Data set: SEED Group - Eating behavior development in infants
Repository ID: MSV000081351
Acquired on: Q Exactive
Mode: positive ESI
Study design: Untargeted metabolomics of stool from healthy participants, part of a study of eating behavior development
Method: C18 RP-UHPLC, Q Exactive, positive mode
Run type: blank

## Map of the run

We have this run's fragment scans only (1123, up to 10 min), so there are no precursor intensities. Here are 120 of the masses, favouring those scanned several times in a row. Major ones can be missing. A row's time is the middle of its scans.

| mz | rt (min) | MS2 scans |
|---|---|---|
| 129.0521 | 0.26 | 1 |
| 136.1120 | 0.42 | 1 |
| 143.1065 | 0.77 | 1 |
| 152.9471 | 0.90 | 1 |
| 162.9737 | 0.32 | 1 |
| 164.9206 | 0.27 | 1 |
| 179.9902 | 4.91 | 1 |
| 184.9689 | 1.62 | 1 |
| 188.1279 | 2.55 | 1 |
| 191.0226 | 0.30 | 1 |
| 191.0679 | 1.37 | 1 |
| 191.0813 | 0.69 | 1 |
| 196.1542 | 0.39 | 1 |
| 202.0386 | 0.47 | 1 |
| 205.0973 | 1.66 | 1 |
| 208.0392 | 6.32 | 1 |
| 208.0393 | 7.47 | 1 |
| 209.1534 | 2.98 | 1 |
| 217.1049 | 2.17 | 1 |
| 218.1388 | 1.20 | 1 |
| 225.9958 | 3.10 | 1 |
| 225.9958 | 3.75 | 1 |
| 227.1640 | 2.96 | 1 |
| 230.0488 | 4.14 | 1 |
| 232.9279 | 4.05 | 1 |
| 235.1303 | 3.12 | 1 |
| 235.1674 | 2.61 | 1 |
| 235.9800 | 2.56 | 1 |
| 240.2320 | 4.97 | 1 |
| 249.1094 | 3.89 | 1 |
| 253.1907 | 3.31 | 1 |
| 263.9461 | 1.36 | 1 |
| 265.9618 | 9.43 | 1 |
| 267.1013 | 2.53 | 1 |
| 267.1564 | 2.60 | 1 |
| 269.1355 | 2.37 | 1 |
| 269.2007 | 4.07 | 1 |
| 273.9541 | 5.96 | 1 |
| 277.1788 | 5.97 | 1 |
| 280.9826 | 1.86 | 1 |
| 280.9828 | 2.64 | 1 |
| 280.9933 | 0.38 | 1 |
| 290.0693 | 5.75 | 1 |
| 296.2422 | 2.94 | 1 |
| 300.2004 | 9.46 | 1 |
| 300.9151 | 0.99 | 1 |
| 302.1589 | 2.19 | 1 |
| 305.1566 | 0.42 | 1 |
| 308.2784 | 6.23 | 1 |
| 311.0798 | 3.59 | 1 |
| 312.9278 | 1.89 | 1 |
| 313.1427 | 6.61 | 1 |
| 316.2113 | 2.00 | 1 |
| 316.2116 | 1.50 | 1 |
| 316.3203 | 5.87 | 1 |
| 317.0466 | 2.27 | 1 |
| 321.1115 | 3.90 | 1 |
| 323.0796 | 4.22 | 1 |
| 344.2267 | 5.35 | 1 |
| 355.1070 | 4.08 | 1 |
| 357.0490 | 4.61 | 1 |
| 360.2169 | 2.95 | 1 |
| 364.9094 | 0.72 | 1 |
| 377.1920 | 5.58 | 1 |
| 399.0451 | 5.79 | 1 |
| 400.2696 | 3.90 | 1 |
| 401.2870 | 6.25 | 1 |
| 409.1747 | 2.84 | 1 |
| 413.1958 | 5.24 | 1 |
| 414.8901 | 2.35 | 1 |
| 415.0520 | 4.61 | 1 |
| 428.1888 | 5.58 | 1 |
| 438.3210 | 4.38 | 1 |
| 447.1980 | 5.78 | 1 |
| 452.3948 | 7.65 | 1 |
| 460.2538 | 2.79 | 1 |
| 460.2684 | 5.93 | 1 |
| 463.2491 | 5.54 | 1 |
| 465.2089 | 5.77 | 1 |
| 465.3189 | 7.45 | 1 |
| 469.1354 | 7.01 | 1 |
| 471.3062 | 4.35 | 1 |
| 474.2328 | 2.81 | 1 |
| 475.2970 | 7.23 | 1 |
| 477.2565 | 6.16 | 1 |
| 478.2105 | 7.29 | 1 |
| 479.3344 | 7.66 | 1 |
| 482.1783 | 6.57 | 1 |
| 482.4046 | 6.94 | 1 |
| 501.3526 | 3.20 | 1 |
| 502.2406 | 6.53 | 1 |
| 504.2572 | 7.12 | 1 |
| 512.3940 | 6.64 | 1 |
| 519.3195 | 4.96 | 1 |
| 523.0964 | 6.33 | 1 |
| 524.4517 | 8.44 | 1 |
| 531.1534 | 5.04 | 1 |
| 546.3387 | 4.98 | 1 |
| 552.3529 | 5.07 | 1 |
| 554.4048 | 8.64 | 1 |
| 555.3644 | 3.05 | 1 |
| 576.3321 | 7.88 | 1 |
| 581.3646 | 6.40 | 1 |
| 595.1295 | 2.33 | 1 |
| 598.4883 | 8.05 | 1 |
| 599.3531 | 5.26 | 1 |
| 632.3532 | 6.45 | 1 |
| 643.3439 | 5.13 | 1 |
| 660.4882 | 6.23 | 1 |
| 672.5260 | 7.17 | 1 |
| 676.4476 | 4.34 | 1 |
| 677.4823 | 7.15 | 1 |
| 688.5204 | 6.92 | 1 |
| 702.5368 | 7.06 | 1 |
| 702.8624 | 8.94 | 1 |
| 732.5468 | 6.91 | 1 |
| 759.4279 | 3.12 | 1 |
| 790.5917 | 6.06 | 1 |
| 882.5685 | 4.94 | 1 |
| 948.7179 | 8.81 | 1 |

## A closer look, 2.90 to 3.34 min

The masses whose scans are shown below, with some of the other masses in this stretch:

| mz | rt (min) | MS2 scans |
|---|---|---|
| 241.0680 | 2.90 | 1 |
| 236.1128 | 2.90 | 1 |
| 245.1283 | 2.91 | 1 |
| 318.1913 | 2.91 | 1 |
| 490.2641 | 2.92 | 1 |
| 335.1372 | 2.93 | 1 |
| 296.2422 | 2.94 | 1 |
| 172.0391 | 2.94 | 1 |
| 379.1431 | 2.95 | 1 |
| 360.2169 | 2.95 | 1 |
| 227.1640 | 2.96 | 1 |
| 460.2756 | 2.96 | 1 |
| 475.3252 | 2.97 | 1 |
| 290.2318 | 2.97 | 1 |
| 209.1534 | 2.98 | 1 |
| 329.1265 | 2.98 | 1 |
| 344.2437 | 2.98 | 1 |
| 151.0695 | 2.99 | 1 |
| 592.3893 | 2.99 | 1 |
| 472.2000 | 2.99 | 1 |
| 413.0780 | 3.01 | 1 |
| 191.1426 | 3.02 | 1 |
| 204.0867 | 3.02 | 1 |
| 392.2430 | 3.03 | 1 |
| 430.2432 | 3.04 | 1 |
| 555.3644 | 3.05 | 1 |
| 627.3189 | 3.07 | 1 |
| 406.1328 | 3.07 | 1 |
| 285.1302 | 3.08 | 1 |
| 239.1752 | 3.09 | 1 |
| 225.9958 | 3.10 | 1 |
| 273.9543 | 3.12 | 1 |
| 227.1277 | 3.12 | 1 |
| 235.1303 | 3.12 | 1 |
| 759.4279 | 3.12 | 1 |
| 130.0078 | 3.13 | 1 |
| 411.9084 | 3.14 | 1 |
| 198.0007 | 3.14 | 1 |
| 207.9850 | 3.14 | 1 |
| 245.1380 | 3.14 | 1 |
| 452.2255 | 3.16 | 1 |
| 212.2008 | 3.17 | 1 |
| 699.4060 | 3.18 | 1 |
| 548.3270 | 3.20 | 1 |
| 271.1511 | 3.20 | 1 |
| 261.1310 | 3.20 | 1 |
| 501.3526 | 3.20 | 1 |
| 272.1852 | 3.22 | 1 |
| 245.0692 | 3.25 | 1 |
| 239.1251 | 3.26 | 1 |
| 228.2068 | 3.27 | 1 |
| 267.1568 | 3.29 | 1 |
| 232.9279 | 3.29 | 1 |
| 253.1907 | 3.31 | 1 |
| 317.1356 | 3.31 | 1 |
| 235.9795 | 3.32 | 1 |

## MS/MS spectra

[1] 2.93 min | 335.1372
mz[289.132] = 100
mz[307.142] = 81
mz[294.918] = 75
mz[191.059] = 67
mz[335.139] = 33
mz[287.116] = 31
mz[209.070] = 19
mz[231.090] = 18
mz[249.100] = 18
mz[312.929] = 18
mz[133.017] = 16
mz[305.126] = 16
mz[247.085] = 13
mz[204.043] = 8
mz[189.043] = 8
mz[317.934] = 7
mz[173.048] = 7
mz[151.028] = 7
Reads as metal adduct ion.

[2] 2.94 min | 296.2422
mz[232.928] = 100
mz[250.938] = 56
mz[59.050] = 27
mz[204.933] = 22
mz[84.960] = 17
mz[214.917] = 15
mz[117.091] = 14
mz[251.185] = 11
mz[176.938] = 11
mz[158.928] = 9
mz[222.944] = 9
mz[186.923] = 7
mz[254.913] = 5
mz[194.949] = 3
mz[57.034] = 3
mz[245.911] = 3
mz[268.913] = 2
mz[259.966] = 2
Reads as inorganic or metal-containing ion. This scan alone may not settle the call.

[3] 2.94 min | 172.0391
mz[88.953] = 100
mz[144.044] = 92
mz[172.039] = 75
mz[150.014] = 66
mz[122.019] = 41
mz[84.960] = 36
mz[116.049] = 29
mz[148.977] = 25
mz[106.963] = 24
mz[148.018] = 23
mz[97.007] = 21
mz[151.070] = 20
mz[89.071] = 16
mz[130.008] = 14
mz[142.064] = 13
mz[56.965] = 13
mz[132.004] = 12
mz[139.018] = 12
C10H6NO2+; most likely C10H5NO2 as [M+H]+. No structure assigned. Much of the strong signal is not assigned to this ion.

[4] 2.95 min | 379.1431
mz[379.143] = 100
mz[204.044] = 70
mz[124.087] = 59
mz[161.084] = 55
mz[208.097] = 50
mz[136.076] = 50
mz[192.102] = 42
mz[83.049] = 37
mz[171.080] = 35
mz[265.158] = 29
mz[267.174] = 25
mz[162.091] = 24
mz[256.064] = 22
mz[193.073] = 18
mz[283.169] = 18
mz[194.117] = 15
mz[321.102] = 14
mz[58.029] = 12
Low-mass fragments fit 136.076 C8H10NO+, 124.087 C6H10N3+, 83.049 C5H7O+, 58.029 C2H4NO+. Commonly read as 136.076 (tyrosine immonium), though other structures fit. No formula scored well. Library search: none.

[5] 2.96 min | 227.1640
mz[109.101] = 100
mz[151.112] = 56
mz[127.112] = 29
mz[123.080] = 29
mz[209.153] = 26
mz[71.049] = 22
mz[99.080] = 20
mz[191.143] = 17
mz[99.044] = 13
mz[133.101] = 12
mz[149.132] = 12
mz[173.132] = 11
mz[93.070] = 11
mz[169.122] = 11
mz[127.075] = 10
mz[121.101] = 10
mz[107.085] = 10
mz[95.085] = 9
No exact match. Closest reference: 7-methylidene-10-oxo-4-propan-2-ylundec-5-enoic acid, C=C(C=CC(CCC(=O)O)C(C)C)CCC(C)=O ([M+H]+ 253.1798), shifted by -26.0157 (-C2H2). Likely C13H22O3, observed as [M+H]+. The link is tentative.
Peak formulas, by exact mass:
  71.049 = C4H7O+
  93.070 = C7H9+
  95.085 = C7H11+
  99.044 = C5H7O2+
  107.085 = C8H11+
  109.101 = C8H13+
  121.101 = C9H13+
  123.080 = C8H11O+
  127.075 = C7H11O2+
  127.112 = C8H15O+
  133.101 = C10H13+
  149.132 = C11H17+
  151.112 = C10H15O+
  169.122 = C10H17O2+
  173.132 = C13H17+
  191.143 = C13H19O+
  209.153 = C13H21O2+

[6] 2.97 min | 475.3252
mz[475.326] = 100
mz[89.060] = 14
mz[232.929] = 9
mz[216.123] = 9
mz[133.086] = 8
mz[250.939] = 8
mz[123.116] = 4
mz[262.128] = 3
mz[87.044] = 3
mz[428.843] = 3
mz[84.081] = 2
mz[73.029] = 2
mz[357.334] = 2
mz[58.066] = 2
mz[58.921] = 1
Tentatively O=C1CCCCCNC(=O)CCCCCNC(=O)CCCCCNC(=O)CCCCCN1 (C24H44N4O4, [M+Na]+). Another ion of the same compound would help confirm this.
Peak formulas, by exact mass:
  58.066 = C3H8N+
  73.029 = C3H5O2+
  84.081 = C5H10N+
  87.044 = C4H7O2+
  123.116 = C9H15+
  216.123 = C10H18NO4+
  262.128 = C12H19N2NaO3+•
  475.326 = C24H44N4NaO4+ precursor

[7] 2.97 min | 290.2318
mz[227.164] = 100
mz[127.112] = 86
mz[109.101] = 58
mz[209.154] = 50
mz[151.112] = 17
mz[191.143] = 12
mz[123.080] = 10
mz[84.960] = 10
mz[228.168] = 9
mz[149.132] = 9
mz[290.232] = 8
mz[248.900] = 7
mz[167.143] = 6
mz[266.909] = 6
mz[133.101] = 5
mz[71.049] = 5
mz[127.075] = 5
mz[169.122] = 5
C15H32NO4+; most likely C15H28O4 as [M+NH4]+. No structure assigned.
Peak formulas, by exact mass:
  71.049 = C4H7O+
  109.101 = C8H13+
  123.080 = C8H11O+
  127.075 = C7H11O2+
  127.112 = C8H15O+
  133.101 = C10H13+
  149.132 = C11H17+
  151.112 = C10H15O+
  191.143 = C13H19O+
  209.154 = C13H21O2+
  227.164 = C13H23O3+
  290.232 = C15H32NO4+ precursor

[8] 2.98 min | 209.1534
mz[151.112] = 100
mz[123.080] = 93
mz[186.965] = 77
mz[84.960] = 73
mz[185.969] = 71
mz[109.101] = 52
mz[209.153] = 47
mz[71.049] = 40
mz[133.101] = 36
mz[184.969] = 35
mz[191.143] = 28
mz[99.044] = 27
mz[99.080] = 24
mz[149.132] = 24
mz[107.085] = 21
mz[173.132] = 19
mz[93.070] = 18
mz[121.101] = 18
Elutes with scan 5, and the two masses fit one molecule, C13H22O3, as [M+H]+ there and [M+H-H2O]+ here. The ion is then C13H21O2+.
Structure candidates for C13H20O2 [M+H]+, most likely first:
  0.10 CC(=O)C=CC12OC1(C)CCCC2(C)C
  0.05 CC(=O)C=CC1C(C)=CC(O)CC1(C)C
  0.85 not listed
Peak formulas, by exact mass:
  71.049 = C4H7O+
  93.070 = C7H9+
  99.044 = C5H7O2+
  99.080 = C6H11O+
  107.085 = C8H11+
  109.101 = C8H13+
  121.101 = C9H13+
  123.080 = C8H11O+
  133.101 = C10H13+
  149.132 = C11H17+
  151.112 = C10H15O+
  173.132 = C13H17+
  191.143 = C13H19O+
  209.153 = C13H21O2+ precursor

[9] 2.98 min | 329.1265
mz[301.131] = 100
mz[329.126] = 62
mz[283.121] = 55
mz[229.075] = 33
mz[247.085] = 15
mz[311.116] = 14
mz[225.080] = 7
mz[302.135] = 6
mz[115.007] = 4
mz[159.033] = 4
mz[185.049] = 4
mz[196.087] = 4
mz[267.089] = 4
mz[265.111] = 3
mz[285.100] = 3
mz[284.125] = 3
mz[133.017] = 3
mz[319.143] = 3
Reads as metal adduct ion.

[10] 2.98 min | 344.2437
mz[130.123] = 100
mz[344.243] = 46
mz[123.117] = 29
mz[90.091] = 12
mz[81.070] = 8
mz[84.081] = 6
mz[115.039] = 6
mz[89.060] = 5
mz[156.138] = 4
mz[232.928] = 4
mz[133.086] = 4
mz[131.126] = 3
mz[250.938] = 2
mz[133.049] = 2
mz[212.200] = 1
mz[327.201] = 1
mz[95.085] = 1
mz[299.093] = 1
C18H34NO5+; most likely C18H33NO5 as [M+H]+. No structure assigned.
Peak formulas, by exact mass:
  81.070 = C6H9+
  84.081 = C5H10N+
  90.091 = C4H12NO+
  115.039 = C5H7O3+
  123.117 = C9H15+
  130.123 = C7H16NO+
  156.138 = C9H18NO+
  344.243 = C18H34NO5+ precursor

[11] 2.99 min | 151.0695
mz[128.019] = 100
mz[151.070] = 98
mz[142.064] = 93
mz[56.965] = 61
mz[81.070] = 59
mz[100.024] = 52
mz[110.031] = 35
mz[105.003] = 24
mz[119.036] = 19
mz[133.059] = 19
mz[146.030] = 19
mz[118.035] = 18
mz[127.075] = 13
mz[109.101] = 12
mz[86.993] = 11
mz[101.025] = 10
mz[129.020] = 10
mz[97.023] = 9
Losses from the precursor: H2O to 133.059. No formula scored well. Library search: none.

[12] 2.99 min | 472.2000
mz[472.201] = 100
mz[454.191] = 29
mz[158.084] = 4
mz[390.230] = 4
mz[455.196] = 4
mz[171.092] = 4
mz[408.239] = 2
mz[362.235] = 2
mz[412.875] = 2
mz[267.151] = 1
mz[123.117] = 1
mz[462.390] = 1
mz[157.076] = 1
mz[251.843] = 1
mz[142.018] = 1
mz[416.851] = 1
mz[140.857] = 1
Losses from the precursor: H2O to 454.191. Low-mass fragments fit 171.092 C11H11N2+. Tentative formulas, best first: C25H31ClN3O4+, score 0.32. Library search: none.

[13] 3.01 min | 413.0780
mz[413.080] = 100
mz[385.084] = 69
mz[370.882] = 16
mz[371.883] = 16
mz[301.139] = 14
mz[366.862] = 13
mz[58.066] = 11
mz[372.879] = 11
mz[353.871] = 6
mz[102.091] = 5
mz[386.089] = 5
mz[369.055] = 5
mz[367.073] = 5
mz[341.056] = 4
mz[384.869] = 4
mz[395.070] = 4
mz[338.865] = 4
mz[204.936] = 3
Losses from the precursor: CO to 385.084. Low-mass fragments fit 102.091 C5H12NO+, 58.066 C3H8N+. No formula scored well. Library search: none.

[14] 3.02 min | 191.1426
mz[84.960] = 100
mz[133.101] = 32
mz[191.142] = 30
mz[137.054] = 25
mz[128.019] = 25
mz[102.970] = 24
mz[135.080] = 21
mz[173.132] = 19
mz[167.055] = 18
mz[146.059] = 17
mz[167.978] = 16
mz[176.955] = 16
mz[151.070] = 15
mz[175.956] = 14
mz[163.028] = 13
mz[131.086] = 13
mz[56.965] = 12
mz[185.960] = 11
Composition C13H19O+; not identified further. Another ion of the same compound would help confirm this. Much of the strong signal is not assigned to this ion.

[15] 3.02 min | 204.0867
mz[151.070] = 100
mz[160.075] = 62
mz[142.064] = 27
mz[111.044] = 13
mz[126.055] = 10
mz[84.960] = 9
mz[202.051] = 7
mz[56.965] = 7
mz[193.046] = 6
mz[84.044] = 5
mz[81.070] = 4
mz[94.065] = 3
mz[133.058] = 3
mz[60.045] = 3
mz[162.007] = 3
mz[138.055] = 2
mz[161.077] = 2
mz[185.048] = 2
Composition C8H14NO5+; not identified further. This scan alone may not settle the call. Much of the strong signal is not assigned to this ion.

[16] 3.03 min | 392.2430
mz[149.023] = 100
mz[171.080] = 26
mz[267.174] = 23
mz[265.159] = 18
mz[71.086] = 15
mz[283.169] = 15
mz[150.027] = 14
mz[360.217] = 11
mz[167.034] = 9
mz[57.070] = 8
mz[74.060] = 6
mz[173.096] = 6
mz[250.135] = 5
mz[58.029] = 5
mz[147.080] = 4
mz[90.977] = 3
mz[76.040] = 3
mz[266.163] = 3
Tentative composition C22H34NO5+.
Peak formulas, by exact mass:
  57.070 = C4H9+
  58.029 = C2H4NO+
  71.086 = C5H11+
  74.060 = C3H8NO+
  149.023 = C8H5O3+
  167.034 = C8H7O4+
  171.080 = C12H11O+
  173.096 = C12H13O+
  265.159 = C19H21O+
  267.174 = C19H23O+
  283.169 = C19H23O2+
  360.217 = C21H30NO4+

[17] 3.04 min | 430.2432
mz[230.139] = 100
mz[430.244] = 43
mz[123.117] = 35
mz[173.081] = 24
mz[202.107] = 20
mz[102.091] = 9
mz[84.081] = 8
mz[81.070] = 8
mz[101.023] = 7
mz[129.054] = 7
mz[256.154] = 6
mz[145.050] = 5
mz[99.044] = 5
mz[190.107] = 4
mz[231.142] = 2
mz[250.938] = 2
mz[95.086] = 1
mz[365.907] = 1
C21H36NO8+; most likely C21H35NO8 as [M+H]+. No structure assigned.
Structure candidates for C21H35NO8 [M+H]+, most likely first:
  0.20 CCOC(=O)CCC(=O)OCCN1C(C)(C)CC(OC(=O)CCC(=O)O)CC1(C)C (in silico)
  0.80 not listed
Peak formulas, by exact mass:
  81.070 = C6H9+
  84.081 = C5H10N+
  99.044 = C5H7O2+
  101.023 = C4H5O3+
  102.091 = C5H12NO+
  123.117 = C9H15+
  129.054 = C6H9O3+
  145.050 = C6H9O4+
  173.081 = C8H13O4+
  202.107 = C9H16NO4+
  230.139 = C11H20NO4+
  256.154 = C13H22NO4+
  430.244 = C21H36NO8+ precursor

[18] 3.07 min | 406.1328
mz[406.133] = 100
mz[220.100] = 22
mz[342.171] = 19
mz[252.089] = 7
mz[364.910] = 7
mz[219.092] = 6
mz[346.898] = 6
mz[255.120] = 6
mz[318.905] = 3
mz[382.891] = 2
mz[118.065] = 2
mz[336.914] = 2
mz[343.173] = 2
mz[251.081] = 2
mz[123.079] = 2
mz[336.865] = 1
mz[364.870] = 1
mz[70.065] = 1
Low-mass fragments fit 118.065 C8H8N+, 70.065 C4H8N+. Tentative formulas, best first: C20H24NO6S+, score 0.09. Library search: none.

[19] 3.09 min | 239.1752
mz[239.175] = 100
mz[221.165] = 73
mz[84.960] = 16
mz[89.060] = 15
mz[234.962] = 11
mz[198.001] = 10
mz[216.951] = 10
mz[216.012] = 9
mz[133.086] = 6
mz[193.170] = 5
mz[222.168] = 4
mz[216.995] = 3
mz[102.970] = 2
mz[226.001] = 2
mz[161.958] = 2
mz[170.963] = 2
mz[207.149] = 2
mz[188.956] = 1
Composition C13H23N2O2+; not identified further. This scan alone may not settle the call.
Peak formulas, by exact mass:
  193.170 = C12H21N2+
  221.165 = C13H21N2O+
  239.175 = C13H23N2O2+ precursor

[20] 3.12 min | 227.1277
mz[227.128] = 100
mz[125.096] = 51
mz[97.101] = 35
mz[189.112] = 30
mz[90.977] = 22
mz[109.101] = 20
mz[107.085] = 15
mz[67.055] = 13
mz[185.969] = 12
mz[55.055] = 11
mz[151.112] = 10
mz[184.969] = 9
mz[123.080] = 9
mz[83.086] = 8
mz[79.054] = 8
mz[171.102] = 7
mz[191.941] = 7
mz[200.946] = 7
Composition C12H19O4+; not identified further.
Peak formulas, by exact mass:
  55.055 = C4H7+
  67.055 = C5H7+
  79.054 = C6H7+
  83.086 = C6H11+
  97.101 = C7H13+
  107.085 = C8H11+
  109.101 = C8H13+
  123.080 = C8H11O+
  125.096 = C8H13O+
  151.112 = C10H15O+
  171.102 = C9H15O3+
  189.112 = C9H17O4+
  227.128 = C12H19O4+ precursor

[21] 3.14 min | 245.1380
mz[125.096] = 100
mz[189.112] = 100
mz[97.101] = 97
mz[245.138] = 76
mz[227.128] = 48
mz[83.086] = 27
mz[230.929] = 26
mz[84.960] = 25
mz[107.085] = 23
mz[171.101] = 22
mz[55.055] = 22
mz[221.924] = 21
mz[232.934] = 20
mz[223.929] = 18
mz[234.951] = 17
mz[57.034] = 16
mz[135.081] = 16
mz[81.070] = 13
Composition C12H21O5+; not identified further.
Peak formulas, by exact mass:
  55.055 = C4H7+
  57.034 = C3H5O+
  81.070 = C6H9+
  83.086 = C6H11+
  97.101 = C7H13+
  107.085 = C8H11+
  125.096 = C8H13O+
  135.081 = C9H11O+
  171.101 = C9H15O3+
  189.112 = C9H17O4+
  227.128 = C12H19O4+
  245.138 = C12H21O5+ precursor

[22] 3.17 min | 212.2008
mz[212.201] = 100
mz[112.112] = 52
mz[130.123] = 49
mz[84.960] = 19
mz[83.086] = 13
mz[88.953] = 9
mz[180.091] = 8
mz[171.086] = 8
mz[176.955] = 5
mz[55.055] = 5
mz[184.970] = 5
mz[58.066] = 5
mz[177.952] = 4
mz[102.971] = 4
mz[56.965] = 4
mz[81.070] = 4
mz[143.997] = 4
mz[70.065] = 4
Tentative composition C13H26NO+. This spectrum alone may not be enough to confirm it.
Structure candidates for C13H25NO [M+H]+, most likely first:
  0.06 N-cyclohexyl-N-methylcyclohexanamine oxide, C[N+]([O-])(C1CCCCC1)C1CCCCC1 (in silico)
  0.05 2-[cyclohexyl(methyl)amino]cyclohexan-1-ol, CN(C1CCCCC1)C1CCCCC1O
  0.89 not listed
Peak formulas, by exact mass:
  55.055 = C4H7+
  58.066 = C3H8N+
  70.065 = C4H8N+
  81.070 = C6H9+
  83.086 = C6H11+
  112.112 = C7H14N+
  130.123 = C7H16NO+
  212.201 = C13H26NO+ precursor

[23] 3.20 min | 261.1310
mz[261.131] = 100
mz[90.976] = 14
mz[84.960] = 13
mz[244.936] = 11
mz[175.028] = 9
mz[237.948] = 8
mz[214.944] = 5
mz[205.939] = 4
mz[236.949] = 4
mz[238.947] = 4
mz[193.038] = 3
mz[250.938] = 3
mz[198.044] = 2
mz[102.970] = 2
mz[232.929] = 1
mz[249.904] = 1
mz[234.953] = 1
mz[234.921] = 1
Tentative composition C10H22NaO6+. Another ion of the same compound would help confirm this.

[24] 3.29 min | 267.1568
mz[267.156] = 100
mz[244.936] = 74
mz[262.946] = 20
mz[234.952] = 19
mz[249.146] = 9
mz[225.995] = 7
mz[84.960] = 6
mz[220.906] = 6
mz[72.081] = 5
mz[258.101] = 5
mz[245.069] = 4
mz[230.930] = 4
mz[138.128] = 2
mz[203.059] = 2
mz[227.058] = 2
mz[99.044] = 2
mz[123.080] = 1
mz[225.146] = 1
Tentative composition C13H24NaO4+. This spectrum alone may not be enough to confirm it. Much of the strong signal is not assigned to this ion.

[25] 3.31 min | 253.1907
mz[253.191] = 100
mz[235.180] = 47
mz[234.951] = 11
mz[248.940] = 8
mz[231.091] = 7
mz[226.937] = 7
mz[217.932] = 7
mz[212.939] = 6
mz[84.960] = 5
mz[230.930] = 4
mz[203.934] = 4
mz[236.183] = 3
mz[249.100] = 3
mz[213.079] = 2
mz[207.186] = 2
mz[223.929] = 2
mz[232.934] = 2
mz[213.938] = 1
Tentative composition C14H25N2O2+.

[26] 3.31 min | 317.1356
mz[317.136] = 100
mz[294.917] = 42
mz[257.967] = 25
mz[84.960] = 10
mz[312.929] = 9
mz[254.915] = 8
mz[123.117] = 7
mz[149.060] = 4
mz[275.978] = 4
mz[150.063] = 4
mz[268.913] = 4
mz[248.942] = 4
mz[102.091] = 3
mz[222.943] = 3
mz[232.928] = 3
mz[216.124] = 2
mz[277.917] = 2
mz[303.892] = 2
Low-mass fragments fit 123.117 C9H15+, 102.091 C5H12NO+. No formula scored well. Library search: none.

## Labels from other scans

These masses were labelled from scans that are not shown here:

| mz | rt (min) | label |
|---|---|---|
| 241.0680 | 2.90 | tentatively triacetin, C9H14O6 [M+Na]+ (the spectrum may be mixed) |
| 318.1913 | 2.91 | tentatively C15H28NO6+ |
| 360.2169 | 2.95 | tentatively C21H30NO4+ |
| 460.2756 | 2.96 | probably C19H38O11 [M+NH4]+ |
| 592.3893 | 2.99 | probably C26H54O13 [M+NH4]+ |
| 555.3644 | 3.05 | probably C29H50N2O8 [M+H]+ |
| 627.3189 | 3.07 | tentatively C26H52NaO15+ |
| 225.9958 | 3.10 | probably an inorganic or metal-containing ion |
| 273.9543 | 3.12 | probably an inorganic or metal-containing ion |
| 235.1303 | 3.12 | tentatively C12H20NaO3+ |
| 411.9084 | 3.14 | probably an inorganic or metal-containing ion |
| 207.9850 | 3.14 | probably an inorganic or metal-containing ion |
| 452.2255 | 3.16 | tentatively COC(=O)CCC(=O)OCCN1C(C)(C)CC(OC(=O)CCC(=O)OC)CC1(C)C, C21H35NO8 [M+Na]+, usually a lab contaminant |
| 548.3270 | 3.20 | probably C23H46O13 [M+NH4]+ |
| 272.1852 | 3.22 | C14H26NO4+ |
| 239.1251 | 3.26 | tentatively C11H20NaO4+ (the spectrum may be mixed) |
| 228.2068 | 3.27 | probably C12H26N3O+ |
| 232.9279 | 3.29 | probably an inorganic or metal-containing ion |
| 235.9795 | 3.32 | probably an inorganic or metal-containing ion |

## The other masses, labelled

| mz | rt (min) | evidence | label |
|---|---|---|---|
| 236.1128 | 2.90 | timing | probably [M+NH4]+ of the molecule that gives 241.0680 (tentatively triacetin) |
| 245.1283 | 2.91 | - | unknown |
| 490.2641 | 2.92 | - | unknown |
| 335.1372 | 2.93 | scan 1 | probably a metal adduct ion |
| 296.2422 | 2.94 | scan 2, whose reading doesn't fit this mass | unknown |
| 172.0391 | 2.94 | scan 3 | probably C10H5NO2 [M+H]+ (the spectrum may be mixed) |
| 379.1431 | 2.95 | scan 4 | unknown |
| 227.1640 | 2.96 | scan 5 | probably C13H22O3 [M+H]+ |
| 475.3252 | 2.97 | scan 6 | tentatively O=C1CCCCCNC(=O)CCCCCNC(=O)CCCCCNC(=O)CCCCCN1, C24H44N4O4 [M+Na]+, usually a lab contaminant |
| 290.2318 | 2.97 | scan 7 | probably C15H28O4 [M+NH4]+ |
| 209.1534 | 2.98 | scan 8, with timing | probably [M+H-H2O]+ of the molecule that gives 227.1640 (C13H22O3) |
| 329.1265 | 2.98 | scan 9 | probably a metal adduct ion |
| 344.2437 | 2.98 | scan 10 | probably C18H33NO5 [M+H]+ |
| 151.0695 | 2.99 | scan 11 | unknown |
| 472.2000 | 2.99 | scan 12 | unknown |
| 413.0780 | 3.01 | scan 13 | unknown |
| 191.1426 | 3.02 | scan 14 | probably C13H19O+ (the spectrum may be mixed) |
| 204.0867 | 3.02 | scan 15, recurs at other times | probably C8H14NO5+ (the spectrum may be mixed) (perhaps background, or a peak's tail) |
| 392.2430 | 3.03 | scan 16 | tentatively C22H34NO5+ |
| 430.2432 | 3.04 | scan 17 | probably C21H35NO8 [M+H]+ |
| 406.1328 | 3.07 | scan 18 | unknown |
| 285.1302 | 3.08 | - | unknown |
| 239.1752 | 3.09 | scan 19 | probably C13H23N2O2+ |
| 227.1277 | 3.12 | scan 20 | C12H19O4+ |
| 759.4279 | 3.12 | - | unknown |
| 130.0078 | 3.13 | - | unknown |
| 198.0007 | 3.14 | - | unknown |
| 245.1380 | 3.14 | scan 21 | C12H21O5+ |
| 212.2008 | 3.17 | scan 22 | tentatively C13H26NO+ |
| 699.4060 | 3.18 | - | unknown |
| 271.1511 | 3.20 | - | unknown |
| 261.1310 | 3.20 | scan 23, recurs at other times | tentatively C10H22NaO6+ (perhaps background, or a peak's tail) |
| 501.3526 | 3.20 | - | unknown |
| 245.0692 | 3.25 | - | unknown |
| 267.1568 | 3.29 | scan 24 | tentatively C13H24NaO4+ (the spectrum may be mixed) |
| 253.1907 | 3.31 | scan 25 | tentatively C14H25N2O2+ |
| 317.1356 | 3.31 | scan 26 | unknown |

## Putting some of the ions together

- At 2.90 min, 2 masses probably come from one molecule, tentatively triacetin (C9H14O6): 241.0680 [M+Na]+ and 236.1128 [M+NH4]+.
- At 2.96 min, 2 masses probably come from one molecule, C13H22O3: 227.1640 [M+H]+ and 209.1534 [M+H-H2O]+.